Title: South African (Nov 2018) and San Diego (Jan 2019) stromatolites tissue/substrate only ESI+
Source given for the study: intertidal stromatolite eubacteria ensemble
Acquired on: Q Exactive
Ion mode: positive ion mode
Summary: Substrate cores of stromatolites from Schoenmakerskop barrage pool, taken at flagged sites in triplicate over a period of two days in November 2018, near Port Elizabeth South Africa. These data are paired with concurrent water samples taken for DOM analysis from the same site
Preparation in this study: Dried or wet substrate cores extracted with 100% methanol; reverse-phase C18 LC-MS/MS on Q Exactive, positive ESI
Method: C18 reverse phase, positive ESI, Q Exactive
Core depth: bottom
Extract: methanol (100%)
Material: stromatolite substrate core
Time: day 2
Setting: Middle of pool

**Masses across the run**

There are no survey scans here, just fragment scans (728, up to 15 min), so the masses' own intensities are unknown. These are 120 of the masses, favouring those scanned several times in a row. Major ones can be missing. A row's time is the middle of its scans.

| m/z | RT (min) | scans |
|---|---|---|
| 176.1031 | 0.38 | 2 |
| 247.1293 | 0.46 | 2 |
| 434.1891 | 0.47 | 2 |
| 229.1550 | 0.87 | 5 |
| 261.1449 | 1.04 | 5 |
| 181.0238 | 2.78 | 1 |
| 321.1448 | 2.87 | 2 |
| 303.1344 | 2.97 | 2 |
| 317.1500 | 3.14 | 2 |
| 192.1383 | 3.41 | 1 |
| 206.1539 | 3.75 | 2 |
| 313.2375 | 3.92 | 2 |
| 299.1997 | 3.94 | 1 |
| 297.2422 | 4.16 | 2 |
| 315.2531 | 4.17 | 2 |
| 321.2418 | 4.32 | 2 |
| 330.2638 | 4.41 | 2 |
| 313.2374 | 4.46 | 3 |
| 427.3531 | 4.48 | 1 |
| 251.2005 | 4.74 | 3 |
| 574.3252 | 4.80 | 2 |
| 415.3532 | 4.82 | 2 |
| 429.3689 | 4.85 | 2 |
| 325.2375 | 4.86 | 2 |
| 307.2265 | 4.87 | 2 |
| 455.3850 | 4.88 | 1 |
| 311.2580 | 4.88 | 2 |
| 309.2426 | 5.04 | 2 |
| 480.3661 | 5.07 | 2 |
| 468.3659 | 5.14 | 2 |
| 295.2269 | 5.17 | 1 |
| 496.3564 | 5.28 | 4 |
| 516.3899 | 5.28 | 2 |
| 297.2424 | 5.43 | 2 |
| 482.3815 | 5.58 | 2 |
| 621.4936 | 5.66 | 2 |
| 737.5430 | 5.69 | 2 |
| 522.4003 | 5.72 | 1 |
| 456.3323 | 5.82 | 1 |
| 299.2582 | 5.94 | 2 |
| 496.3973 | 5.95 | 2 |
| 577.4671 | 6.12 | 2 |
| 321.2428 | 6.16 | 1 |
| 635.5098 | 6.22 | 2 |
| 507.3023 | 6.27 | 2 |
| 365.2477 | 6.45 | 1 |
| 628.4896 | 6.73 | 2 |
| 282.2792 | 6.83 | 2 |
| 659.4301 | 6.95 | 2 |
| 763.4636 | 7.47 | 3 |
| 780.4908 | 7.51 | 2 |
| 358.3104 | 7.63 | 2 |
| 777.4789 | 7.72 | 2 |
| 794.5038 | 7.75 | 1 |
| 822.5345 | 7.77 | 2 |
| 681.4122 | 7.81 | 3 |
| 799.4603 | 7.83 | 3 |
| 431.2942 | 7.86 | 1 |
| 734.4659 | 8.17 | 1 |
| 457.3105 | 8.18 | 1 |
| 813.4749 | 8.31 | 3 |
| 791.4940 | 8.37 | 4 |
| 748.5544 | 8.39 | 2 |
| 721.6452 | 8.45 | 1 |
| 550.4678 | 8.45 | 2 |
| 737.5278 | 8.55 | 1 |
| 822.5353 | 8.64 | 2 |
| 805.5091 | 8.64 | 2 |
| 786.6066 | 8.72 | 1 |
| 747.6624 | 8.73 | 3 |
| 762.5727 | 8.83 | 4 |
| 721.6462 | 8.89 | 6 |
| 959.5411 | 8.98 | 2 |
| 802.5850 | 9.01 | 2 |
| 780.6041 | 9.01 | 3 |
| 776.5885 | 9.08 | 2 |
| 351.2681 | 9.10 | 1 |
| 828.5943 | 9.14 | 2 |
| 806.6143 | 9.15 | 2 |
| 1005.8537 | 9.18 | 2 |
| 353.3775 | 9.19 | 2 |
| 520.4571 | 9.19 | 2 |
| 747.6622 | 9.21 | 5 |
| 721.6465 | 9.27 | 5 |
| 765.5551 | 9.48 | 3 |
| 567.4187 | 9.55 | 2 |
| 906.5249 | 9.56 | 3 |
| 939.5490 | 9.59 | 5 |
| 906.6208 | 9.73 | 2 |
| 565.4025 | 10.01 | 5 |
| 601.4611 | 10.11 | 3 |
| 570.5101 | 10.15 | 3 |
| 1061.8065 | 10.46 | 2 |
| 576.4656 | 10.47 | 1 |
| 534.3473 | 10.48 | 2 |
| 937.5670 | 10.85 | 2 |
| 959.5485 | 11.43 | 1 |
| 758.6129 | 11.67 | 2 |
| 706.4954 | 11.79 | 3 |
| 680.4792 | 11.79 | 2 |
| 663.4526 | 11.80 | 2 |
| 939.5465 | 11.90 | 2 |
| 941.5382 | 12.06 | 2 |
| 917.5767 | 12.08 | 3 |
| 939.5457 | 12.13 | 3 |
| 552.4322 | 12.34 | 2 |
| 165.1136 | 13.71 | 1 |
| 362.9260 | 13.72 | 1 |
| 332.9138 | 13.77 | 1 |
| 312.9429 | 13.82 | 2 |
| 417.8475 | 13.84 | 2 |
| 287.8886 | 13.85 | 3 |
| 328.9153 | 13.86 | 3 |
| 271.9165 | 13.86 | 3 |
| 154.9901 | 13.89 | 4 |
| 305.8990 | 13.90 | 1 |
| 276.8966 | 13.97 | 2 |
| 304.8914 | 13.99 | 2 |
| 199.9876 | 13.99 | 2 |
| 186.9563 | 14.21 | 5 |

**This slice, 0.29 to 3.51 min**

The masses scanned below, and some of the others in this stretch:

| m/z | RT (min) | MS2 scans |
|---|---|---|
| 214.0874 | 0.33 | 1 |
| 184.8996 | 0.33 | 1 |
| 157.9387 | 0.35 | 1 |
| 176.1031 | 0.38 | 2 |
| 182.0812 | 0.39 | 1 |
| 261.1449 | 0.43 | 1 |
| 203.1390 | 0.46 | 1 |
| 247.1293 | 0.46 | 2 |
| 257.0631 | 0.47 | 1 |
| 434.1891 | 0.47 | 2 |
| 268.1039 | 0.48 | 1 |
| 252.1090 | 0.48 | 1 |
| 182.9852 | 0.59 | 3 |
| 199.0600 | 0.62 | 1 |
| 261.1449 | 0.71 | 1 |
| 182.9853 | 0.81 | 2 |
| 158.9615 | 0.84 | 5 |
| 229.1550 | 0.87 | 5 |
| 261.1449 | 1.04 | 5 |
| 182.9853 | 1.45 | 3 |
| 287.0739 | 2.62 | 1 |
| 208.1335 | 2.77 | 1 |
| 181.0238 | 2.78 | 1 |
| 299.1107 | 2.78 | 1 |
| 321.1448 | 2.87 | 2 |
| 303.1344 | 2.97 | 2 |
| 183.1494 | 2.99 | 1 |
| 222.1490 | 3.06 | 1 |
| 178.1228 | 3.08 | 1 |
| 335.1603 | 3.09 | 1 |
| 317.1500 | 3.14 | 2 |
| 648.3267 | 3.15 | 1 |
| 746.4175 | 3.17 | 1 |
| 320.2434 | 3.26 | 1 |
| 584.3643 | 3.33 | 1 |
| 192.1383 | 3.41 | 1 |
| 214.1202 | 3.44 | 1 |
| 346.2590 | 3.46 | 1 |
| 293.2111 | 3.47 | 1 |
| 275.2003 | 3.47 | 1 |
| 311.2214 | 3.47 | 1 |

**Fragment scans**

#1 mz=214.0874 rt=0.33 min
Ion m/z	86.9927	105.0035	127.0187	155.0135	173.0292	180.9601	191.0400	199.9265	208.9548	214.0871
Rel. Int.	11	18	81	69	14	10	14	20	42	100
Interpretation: Composition C8H17NNaO2S+; not identified further. Another ion of the same compound would help confirm this.
Peaks: 214.0871 = precursor; 155.0135 = C5H8NaO2S+ loss of C3H9N; 127.0187 = C4H8NaOS+ loss of C4H9NO

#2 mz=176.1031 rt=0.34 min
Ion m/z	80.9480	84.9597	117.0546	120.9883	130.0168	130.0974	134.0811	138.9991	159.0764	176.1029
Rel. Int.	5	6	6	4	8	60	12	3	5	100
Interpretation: Likely formula C6H13N3O3 ([M+H]+, ion C6H14N3O3+).
Peaks: 176.1029 = precursor; 159.0764 = C6H11N2O3+ loss of NH3; 134.0811 = C5H12NO3+ loss of CH2N2; 130.0974 = C5H12N3O+ loss of CH2O2; 117.0546 = C5H9O3+ loss of CH5N3
Chance of each structure for C6H13N3O3 [M+H]+: 5-Guanidino-2-hydroxypentanoic acid, N=C(N)NCCCC(O)C(=O)O: 0.44; none of these: 0.56

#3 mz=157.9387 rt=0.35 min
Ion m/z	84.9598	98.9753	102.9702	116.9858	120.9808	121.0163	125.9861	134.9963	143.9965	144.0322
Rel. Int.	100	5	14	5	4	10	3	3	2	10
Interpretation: Likely inorganic or metal-containing ion.

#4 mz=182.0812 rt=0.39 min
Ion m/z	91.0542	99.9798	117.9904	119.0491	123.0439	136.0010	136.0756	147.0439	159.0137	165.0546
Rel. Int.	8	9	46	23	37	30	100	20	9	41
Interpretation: Likely Tyrosine, NC(Cc1ccc(O)cc1)C(=O)O (C9H11NO3, [M+H]+). Likely class: Carboxylic acids and derivatives.
Peaks: 165.0546 = C9H9O3+ loss of NH3; 147.0439 = C9H7O2+ loss of H2O + NH3; 136.0756 = C8H10NO+ tyrosine immonium; 123.0439 = C7H7O2+ loss of C2H5NO; 119.0491 = C8H7O+ loss of CH5NO2; 91.0542 = C7H7+ benzyl/tropylium
Chance of each structure for C9H11NO3 [M+H]+: Tyrosine, NC(Cc1ccc(O)cc1)C(=O)O: 0.87; none of these: 0.13

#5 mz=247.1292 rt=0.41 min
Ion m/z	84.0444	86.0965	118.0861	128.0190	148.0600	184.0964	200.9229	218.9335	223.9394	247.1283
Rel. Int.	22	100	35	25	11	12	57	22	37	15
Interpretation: Likely formula C10H18N2O5 ([M+H]+, ion C10H19N2O5+). Likely class: Carboxylic acids and derivatives.
Peaks: 247.1283 = precursor; 184.0964 = C9H14NO3+ loss of CH5NO2; 148.0600 = C5H10NO4+ loss of C5H9NO; 118.0861 = C5H12NO2+ loss of C5H7NO3; 86.0965 = C5H12N+ loss of C5H7NO5; 84.0444 = C4H6NO+ loss of C6H13NO4

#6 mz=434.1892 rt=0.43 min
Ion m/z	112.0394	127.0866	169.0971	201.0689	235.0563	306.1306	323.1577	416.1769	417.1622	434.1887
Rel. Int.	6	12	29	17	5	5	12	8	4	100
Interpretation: Likely formula C17H31N5O4S2 ([M+H]+, ion C17H32N5O4S2+). Likely class: Carboxylic acids and derivatives.
Peaks: 434.1887 = precursor; 417.1622 = C17H29N4O4S2+ loss of NH3; 416.1769 = C17H30N5O3S2+ loss of H2O; 323.1577 = C12H27N4O2S2+ loss of C5H5NO2; 306.1306 = C12H24N3O2S2+ loss of C5H8N2O2; 235.0563 = C8H15N2O2S2+ loss of C9H17N3O2; 169.0971 = C8H13N2O2+; 127.0866 = C6H11N2O+; 112.0394 = C5H6NO2+

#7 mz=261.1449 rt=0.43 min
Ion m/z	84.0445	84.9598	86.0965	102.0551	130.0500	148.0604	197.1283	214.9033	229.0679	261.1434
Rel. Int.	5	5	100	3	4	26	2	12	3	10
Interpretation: Likely Leu-Glu, CC(C)CC(N)C(=O)NC(CCC(=O)O)C(=O)O or a close isomer (C11H20N2O5, [M+H]+).
Peaks: 261.1434 = precursor; 148.0604 = C5H10NO4+ loss of C6H11NO; 86.0965 = C5H12N+ loss of C6H9NO5; 84.0445 = C4H6NO+ loss of C7H15NO4

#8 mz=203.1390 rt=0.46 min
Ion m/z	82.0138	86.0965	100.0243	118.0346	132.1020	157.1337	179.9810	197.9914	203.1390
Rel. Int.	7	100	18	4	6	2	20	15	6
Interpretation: Likely formula C9H18N2O3 ([M+H]+, ion C9H19N2O3+).
Peaks: 203.1390 = precursor; 132.1020 = C6H14NO2+ loss of C3H5NO; 86.0965 = C5H12N+ loss of C4H7NO3
Chance of each structure for C9H18N2O3 [M+H]+: Ala-Ile, CCC(C)C(NC(=O)C(C)N)C(=O)O: 0.08; Ala-Leu, CC(C)CC(NC(=O)C(C)N)C(=O)O: 0.05; none of these: 0.87

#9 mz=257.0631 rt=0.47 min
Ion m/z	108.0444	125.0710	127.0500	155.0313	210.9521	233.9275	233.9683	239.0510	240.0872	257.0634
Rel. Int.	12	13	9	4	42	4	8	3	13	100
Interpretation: Tentative composition C9H14NaO7+. A better scan would help confirm this.

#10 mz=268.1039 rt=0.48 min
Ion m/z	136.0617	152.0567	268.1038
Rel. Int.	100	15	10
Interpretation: Tentatively Adenosine, Nc1ncnc2c1ncn2C1OC(CO)C(O)C1O (C10H13N5O4, [M+H]+).
Peaks: 268.1038 = precursor; 152.0567 = C5H6N5O+ loss of C5H8O3; 136.0617 = C5H6N5+ loss of C5H8O4
Chance of each structure for C10H13N5O4 [M+H]+: Adenosine, Nc1ncnc2c1ncn2C1OC(CO)C(O)C1O: 0.68; none of these: 0.32

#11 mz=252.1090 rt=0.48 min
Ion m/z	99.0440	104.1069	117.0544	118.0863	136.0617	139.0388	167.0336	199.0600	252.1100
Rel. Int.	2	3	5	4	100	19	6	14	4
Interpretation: Tentatively Deoxyadenosine, Nc1ncnc2c1ncn2C1CC(O)C(CO)O1 (C10H13N5O3, [M+H]+).
Peaks: 252.1100 = precursor; 139.0388 = C7H7O3+ loss of C3H7N5; 136.0617 = C5H6N5+ loss of C5H8O3; 117.0544 = C5H9O3+ loss of C5H5N5
Chance of each structure for C10H13N5O3 [M+H]+: Deoxyadenosine, Nc1ncnc2c1ncn2C1CC(O)C(CO)O1: 0.53; 5'-deoxyadenosine, CC1OC(n2cnc3c(N)ncnc32)C(O)C1O: 0.05; none of these: 0.42

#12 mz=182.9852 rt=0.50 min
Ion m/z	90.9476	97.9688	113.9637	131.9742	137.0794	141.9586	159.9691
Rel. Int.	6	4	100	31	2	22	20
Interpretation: Likely inorganic or metal-containing ion.

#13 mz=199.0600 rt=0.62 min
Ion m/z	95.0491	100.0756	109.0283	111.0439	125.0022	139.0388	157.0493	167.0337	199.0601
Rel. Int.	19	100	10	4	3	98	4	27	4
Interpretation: Composition C9H11O5+; not identified further.
Peaks: 199.0601 = precursor; 167.0337 = C8H7O4+ loss of CH4O; 157.0493 = C7H9O4+ loss of C2H2O; 139.0388 = C7H7O3+ loss of C2H4O2; 109.0283 = C6H5O2+ loss of C3H6O3; 95.0491 = C6H7O+ loss of C3H4O4
Chance of each structure for C9H10O5 [M+H]+: methyl 2-(2,4,6-trihydroxyphenyl)acetate, COC(=O)Cc1c(O)cc(O)cc1O: 0.11; methyl 2-(5-hydroxy-4-oxopyran-2-yl)propanoate, COC(=O)C(C)c1cc(=O)c(O)co1: 0.03; none of these: 0.86

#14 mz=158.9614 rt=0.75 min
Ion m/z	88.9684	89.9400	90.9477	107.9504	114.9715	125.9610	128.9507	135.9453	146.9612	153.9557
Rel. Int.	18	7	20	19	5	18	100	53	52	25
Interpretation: Likely salt cluster ion.

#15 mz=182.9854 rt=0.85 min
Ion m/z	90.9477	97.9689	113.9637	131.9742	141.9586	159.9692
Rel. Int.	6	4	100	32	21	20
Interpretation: Likely inorganic or metal-containing ion.

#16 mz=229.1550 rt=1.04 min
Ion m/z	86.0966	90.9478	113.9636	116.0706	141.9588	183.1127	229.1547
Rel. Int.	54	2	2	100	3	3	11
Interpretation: Tentatively H-Ile-Pro-OH, CCC(C)C(N)C(=O)N1CCCC1C(=O)O or a related isomer (C11H20N2O3, [M+H]+).
Peaks: 229.1547 = precursor; 116.0706 = C5H10NO2+ loss of C6H11NO; 86.0966 = C5H12N+ loss of C6H9NO3
Chance of each structure for C11H20N2O3 [M+H]+: H-Ile-Pro-OH, CCC(C)C(N)C(=O)N1CCCC1C(=O)O: 0.18; Leucylproline, CC(C)CC(N)C(=O)N1CCCC1C(=O)O: 0.14; none of these: 0.68

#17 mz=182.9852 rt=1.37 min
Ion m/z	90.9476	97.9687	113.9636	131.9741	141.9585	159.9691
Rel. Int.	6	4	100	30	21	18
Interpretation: Likely inorganic or metal-containing ion.

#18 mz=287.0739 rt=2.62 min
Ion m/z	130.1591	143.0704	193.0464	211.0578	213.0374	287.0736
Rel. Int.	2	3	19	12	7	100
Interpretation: Tentative composition C10H16NaO8+.
Peaks: 287.0736 = precursor; 213.0374 = C7H10NaO6+ loss of C3H6O2; 211.0578 = C8H12NaO5+ loss of C2H4O3; 193.0464 = C8H10NaO4+ loss of C2H6O4; 143.0704 = C7H11O3+ loss of C3H5NaO5

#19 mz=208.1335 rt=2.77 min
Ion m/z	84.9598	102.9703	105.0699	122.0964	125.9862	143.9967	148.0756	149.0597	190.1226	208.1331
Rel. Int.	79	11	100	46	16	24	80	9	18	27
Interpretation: Composition C12H18NO2+; not identified further.
Peaks: 208.1331 = precursor; 190.1226 = C12H16NO+ loss of H2O; 149.0597 = C9H9O2+ loss of C3H9N; 148.0756 = C9H10NO+ loss of C3H8O; 122.0964 = C8H12N+ loss of C4H6O2; 105.0699 = C8H9+ loss of C4H9NO2

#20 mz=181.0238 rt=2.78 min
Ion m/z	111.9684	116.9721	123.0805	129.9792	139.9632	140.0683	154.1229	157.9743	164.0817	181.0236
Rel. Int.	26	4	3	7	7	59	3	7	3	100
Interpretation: No confident match or formula.

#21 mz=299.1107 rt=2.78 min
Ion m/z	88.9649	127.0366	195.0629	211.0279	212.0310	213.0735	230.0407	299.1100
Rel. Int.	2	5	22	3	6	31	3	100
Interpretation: Tentatively 3R-[3R-(3R-Hydroxybutyryloxy)-butyryloxy)buteric acid, CC(O)CC(=O)OC(C)CC(=O)OC(C)CC(=O)O (C12H20O7, [M+Na]+).
Peaks: 299.1100 = precursor; 213.0735 = C8H14NaO5+ loss of C4H6O2; 195.0629 = C8H12NaO4+ loss of C4H8O3; 127.0366 = C4H8NaO3+ loss of C8H12O4
Chance of each structure for C12H20O7 [M+Na]+: 3R-[3R-(3R-Hydroxybutyryloxy)-butyryloxy)buteric acid, CC(O)CC(=O)OC(C)CC(=O)OC(C)CC(=O)O: 0.70; none of these: 0.30

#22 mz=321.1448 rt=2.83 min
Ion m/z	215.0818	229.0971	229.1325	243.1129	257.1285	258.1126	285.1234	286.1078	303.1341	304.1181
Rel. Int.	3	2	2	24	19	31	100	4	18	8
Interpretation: Likely formula C16H20N2O5 ([M+H]+, ion C16H21N2O5+).
Peaks: 304.1181 = C16H18NO5+ loss of NH3; 303.1341 = C16H19N2O4+ loss of H2O; 285.1234 = C16H17N2O3+ loss of 2 H2O; 258.1126 = C15H16NO3+ loss of CH5NO2; 257.1285 = C15H17N2O2+ loss of CH2O2 + H2O; 243.1129 = C14H15N2O2+ loss of C2H6O3

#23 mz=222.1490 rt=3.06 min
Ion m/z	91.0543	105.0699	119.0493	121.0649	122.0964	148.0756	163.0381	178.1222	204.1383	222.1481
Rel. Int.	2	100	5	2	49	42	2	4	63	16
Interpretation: Composition C13H20NO2+; not identified further.
Peaks: 222.1481 = precursor; 204.1383 = C13H18NO+ loss of H2O; 178.1222 = C11H16NO+ loss of C2H4O; 148.0756 = C9H10NO+ loss of C4H10O; 122.0964 = C8H12N+ loss of C5H8O2; 119.0493 = C8H7O+ loss of C5H13NO; 105.0699 = C8H9+ loss of C5H11NO2

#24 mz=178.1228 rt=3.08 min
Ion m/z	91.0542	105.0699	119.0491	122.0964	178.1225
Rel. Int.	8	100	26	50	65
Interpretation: Likely N-Phenethylpropionamide, CCC(=O)NCCc1ccccc1 (C11H15NO, [M+H]+). Likely class: Benzene and substituted derivatives.
Peaks: 178.1225 = precursor; 122.0964 = C8H12N+ (*NCCc1ccccc1); 119.0491 = C8H7O+ loss of C3H9N; 105.0699 = C8H9+ (*CCc1ccccc1); 91.0542 = C7H7+ benzyl/tropylium
Chance of each structure for C11H15NO [M+H]+: N-Phenethylpropionamide, CCC(=O)NCCc1ccccc1: 0.77; none of these: 0.23

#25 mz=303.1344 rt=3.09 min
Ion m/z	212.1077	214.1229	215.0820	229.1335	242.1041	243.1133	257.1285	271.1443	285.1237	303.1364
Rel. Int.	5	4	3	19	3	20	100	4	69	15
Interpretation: Composition C16H19N2O4+; not identified further.
Peaks: 303.1364 = precursor; 285.1237 = C16H17N2O3+ loss of H2O; 257.1285 = C15H17N2O2+ loss of CH2O2; 243.1133 = C14H15N2O2+ loss of C2H4O2; 229.1335 = C14H17N2O+ loss of C2H2O3; 214.1229 = C14H16NO+ loss of C2H3NO3; 212.1077 = C14H14NO+ loss of C2H5NO3

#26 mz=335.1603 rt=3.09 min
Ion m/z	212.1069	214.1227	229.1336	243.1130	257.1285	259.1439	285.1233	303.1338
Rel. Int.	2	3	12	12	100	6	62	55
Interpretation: Likely formula C17H22N2O5 ([M+H]+, ion C17H23N2O5+).
Peaks: 303.1338 = C16H19N2O4+ loss of CH4O; 285.1233 = C16H17N2O3+; 259.1439 = C15H19N2O2+ loss of C2H4O3; 257.1285 = C15H17N2O2+ loss of C2H6O3; 243.1130 = C14H15N2O2+ loss of C3H8O3; 229.1336 = C14H17N2O+ loss of C3H6O4

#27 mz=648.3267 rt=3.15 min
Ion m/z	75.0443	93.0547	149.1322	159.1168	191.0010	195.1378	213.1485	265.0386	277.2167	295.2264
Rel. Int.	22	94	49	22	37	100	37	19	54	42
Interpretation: By mass alone: 159.1168 C12H15+, 149.1322 C11H17+, 93.0547 C3H9O3+, 75.0443 C3H7O2+.

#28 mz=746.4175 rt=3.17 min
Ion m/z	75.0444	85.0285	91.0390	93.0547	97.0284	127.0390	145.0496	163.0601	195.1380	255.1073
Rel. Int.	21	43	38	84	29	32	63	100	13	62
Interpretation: By mass alone: 163.0601 C6H11O5+, 145.0496 C6H9O4+, 127.0390 C6H7O3+, 97.0284 C5H5O2+, 93.0547 C3H9O3+, 91.0390 C3H7O3+, 85.0285 C4H5O2+, 75.0444 C3H7O2+. Possible markers: 163.0601 (hexose oxonium).

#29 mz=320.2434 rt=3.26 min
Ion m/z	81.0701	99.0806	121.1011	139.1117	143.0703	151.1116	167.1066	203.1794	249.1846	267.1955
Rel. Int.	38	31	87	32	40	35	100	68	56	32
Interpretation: A weak lead: FA 16:1;O3, C16H30O5, [M+NH4]+.
Peaks: 267.1955 = C16H27O3+ loss of 2 H2O + NH3; 249.1846 = C16H25O2+; 203.1794 = C15H23+; 167.1066 = C10H15O2+; 151.1116 = C10H15O+; 143.0703 = C7H11O3+; 139.1117 = C9H15O+; 121.1011 = C9H13+; 99.0806 = C6H11O+; 81.0701 = C6H9+

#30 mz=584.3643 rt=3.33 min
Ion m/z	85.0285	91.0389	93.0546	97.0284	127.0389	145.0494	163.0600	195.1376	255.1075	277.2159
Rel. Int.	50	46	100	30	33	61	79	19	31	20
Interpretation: Likely formula C27H50O12 ([M+NH4]+, ion C27H54NO12+).
Peaks: 277.2159 = C18H29O2+; 255.1075 = C9H19O8+; 195.1376 = C12H19O2+; 163.0600 = C6H11O5+; 145.0494 = C6H9O4+; 127.0389 = C6H7O3+; 97.0284 = C5H5O2+; 93.0546 = C3H9O3+; 91.0389 = C3H7O3+; 85.0285 = C4H5O2+

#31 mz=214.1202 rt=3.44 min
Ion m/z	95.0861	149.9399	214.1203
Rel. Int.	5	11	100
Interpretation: Composition C12H17NNaO+; not identified further. Another ion of the same compound would help confirm this.

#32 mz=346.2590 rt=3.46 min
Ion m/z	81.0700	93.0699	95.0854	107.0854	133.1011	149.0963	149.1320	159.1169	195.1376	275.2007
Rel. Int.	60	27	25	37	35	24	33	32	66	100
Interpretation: Likely formula C18H32O5 ([M+NH4]+, ion C18H36NO5+).
Peaks: 275.2007 = C18H27O2+; 159.1169 = C12H15+; 149.1320 = C11H17+; 149.0963 = C10H13O+; 133.1011 = C10H13+; 107.0854 = C8H11+; 95.0854 = C7H11+; 93.0699 = C7H9+; 81.0700 = C6H9+

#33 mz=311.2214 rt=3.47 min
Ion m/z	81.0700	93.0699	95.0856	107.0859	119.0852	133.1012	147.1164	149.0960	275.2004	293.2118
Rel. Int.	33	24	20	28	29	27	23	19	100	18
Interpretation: Comes out with scan 32, and the two masses fit one molecule, C18H32O5, as [M+NH4]+ there and [M+H-H2O]+ here. That would make the ion C18H31O4+.
Peaks: 293.2118 = C18H29O3+ loss of H2O; 275.2004 = C18H27O2+ loss of 2 H2O; 149.0960 = C10H13O+ loss of C8H18O3; 147.1164 = C11H15+ loss of C7H16O4; 133.1012 = C10H13+ loss of C8H18O4; 119.0852 = C9H11+ loss of C9H20O4; 107.0859 = C8H11+; 95.0856 = C7H11+; 93.0699 = C7H9+; 81.0700 = C6H9+

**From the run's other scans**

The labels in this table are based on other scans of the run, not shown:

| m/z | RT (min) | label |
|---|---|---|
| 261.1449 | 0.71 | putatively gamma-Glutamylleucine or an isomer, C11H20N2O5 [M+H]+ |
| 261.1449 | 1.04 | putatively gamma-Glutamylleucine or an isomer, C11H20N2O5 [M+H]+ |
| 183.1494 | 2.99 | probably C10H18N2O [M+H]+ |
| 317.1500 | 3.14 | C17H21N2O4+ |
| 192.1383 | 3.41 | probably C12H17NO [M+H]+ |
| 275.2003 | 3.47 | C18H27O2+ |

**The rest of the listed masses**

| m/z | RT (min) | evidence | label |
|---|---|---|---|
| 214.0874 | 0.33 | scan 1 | probably C8H17NNaO2S+ |
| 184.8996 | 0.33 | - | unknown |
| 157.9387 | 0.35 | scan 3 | probably an inorganic or metal-containing ion |
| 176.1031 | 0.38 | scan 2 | probably C6H13N3O3 [M+H]+ |
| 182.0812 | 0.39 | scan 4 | likely Tyrosine, C9H11NO3 [M+H]+ |
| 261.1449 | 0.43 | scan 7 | likely Leu-Glu or an isomer, C11H20N2O5 [M+H]+ |
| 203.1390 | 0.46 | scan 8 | probably C9H18N2O3 [M+H]+ |
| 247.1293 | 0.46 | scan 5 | probably C10H18N2O5 [M+H]+ |
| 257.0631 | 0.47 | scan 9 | tentatively C9H14NaO7+ |
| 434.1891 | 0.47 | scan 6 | probably C17H31N5O4S2 [M+H]+ |
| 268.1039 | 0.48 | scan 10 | tentatively Adenosine, C10H13N5O4 [M+H]+ |
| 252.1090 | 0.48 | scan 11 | tentatively Deoxyadenosine, C10H13N5O3 [M+H]+ |
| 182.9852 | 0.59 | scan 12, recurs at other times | probably an inorganic or metal-containing ion (perhaps background, or a peak's tail) |
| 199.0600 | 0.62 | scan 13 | C9H11O5+ |
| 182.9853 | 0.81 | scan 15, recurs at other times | probably an inorganic or metal-containing ion (perhaps background, or a peak's tail) |
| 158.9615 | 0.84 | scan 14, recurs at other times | probably a salt cluster ion (perhaps background, or a peak's tail) |
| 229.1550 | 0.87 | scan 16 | tentatively H-Ile-Pro-OH or an isomer, C11H20N2O3 [M+H]+ |
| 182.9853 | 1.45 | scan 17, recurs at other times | probably an inorganic or metal-containing ion (perhaps background, or a peak's tail) |
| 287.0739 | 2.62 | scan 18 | tentatively C10H16NaO8+ |
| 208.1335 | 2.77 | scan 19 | C12H18NO2+ |
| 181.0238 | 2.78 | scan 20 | unknown |
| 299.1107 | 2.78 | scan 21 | tentatively 3R-[3R-(3R-Hydroxybutyryloxy)-butyryloxy)buteric acid, C12H20O7 [M+Na]+ |
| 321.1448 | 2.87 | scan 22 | probably C16H20N2O5 [M+H]+ |
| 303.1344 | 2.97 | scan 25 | C16H19N2O4+ |
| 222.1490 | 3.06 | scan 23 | C13H20NO2+ |
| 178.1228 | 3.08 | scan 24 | likely N-Phenethylpropionamide, C11H15NO [M+H]+ |
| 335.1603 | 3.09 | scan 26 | probably C17H22N2O5 [M+H]+ |
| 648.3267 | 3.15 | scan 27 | unknown |
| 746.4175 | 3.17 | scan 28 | unknown |
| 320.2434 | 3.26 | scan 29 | tentatively FA 16:1;O3, C16H30O5 [M+NH4]+ |
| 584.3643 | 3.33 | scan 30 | probably C27H50O12 [M+NH4]+ |
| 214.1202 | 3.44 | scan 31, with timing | probably [M+Na]+ of the molecule that gives 192.1383 (C12H17NO) |
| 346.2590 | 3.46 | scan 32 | probably C18H32O5 [M+NH4]+ |
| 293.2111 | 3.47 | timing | probably [M+H-2H2O]+ of the molecule that gives 346.2590 (C18H32O5) |
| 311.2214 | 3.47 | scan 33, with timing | probably [M+H-H2O]+ of the molecule that gives 346.2590 (C18H32O5) |

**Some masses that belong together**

- At 3.41 min, 2 masses probably come from one molecule, C12H17NO: 192.1383 [M+H]+ and 214.1202 [M+Na]+.
- At 3.46 min, 3 masses probably come from one molecule, C18H32O5: 346.2590 [M+NH4]+, 311.2214 [M+H-H2O]+ and 293.2111 [M+H-2H2O]+.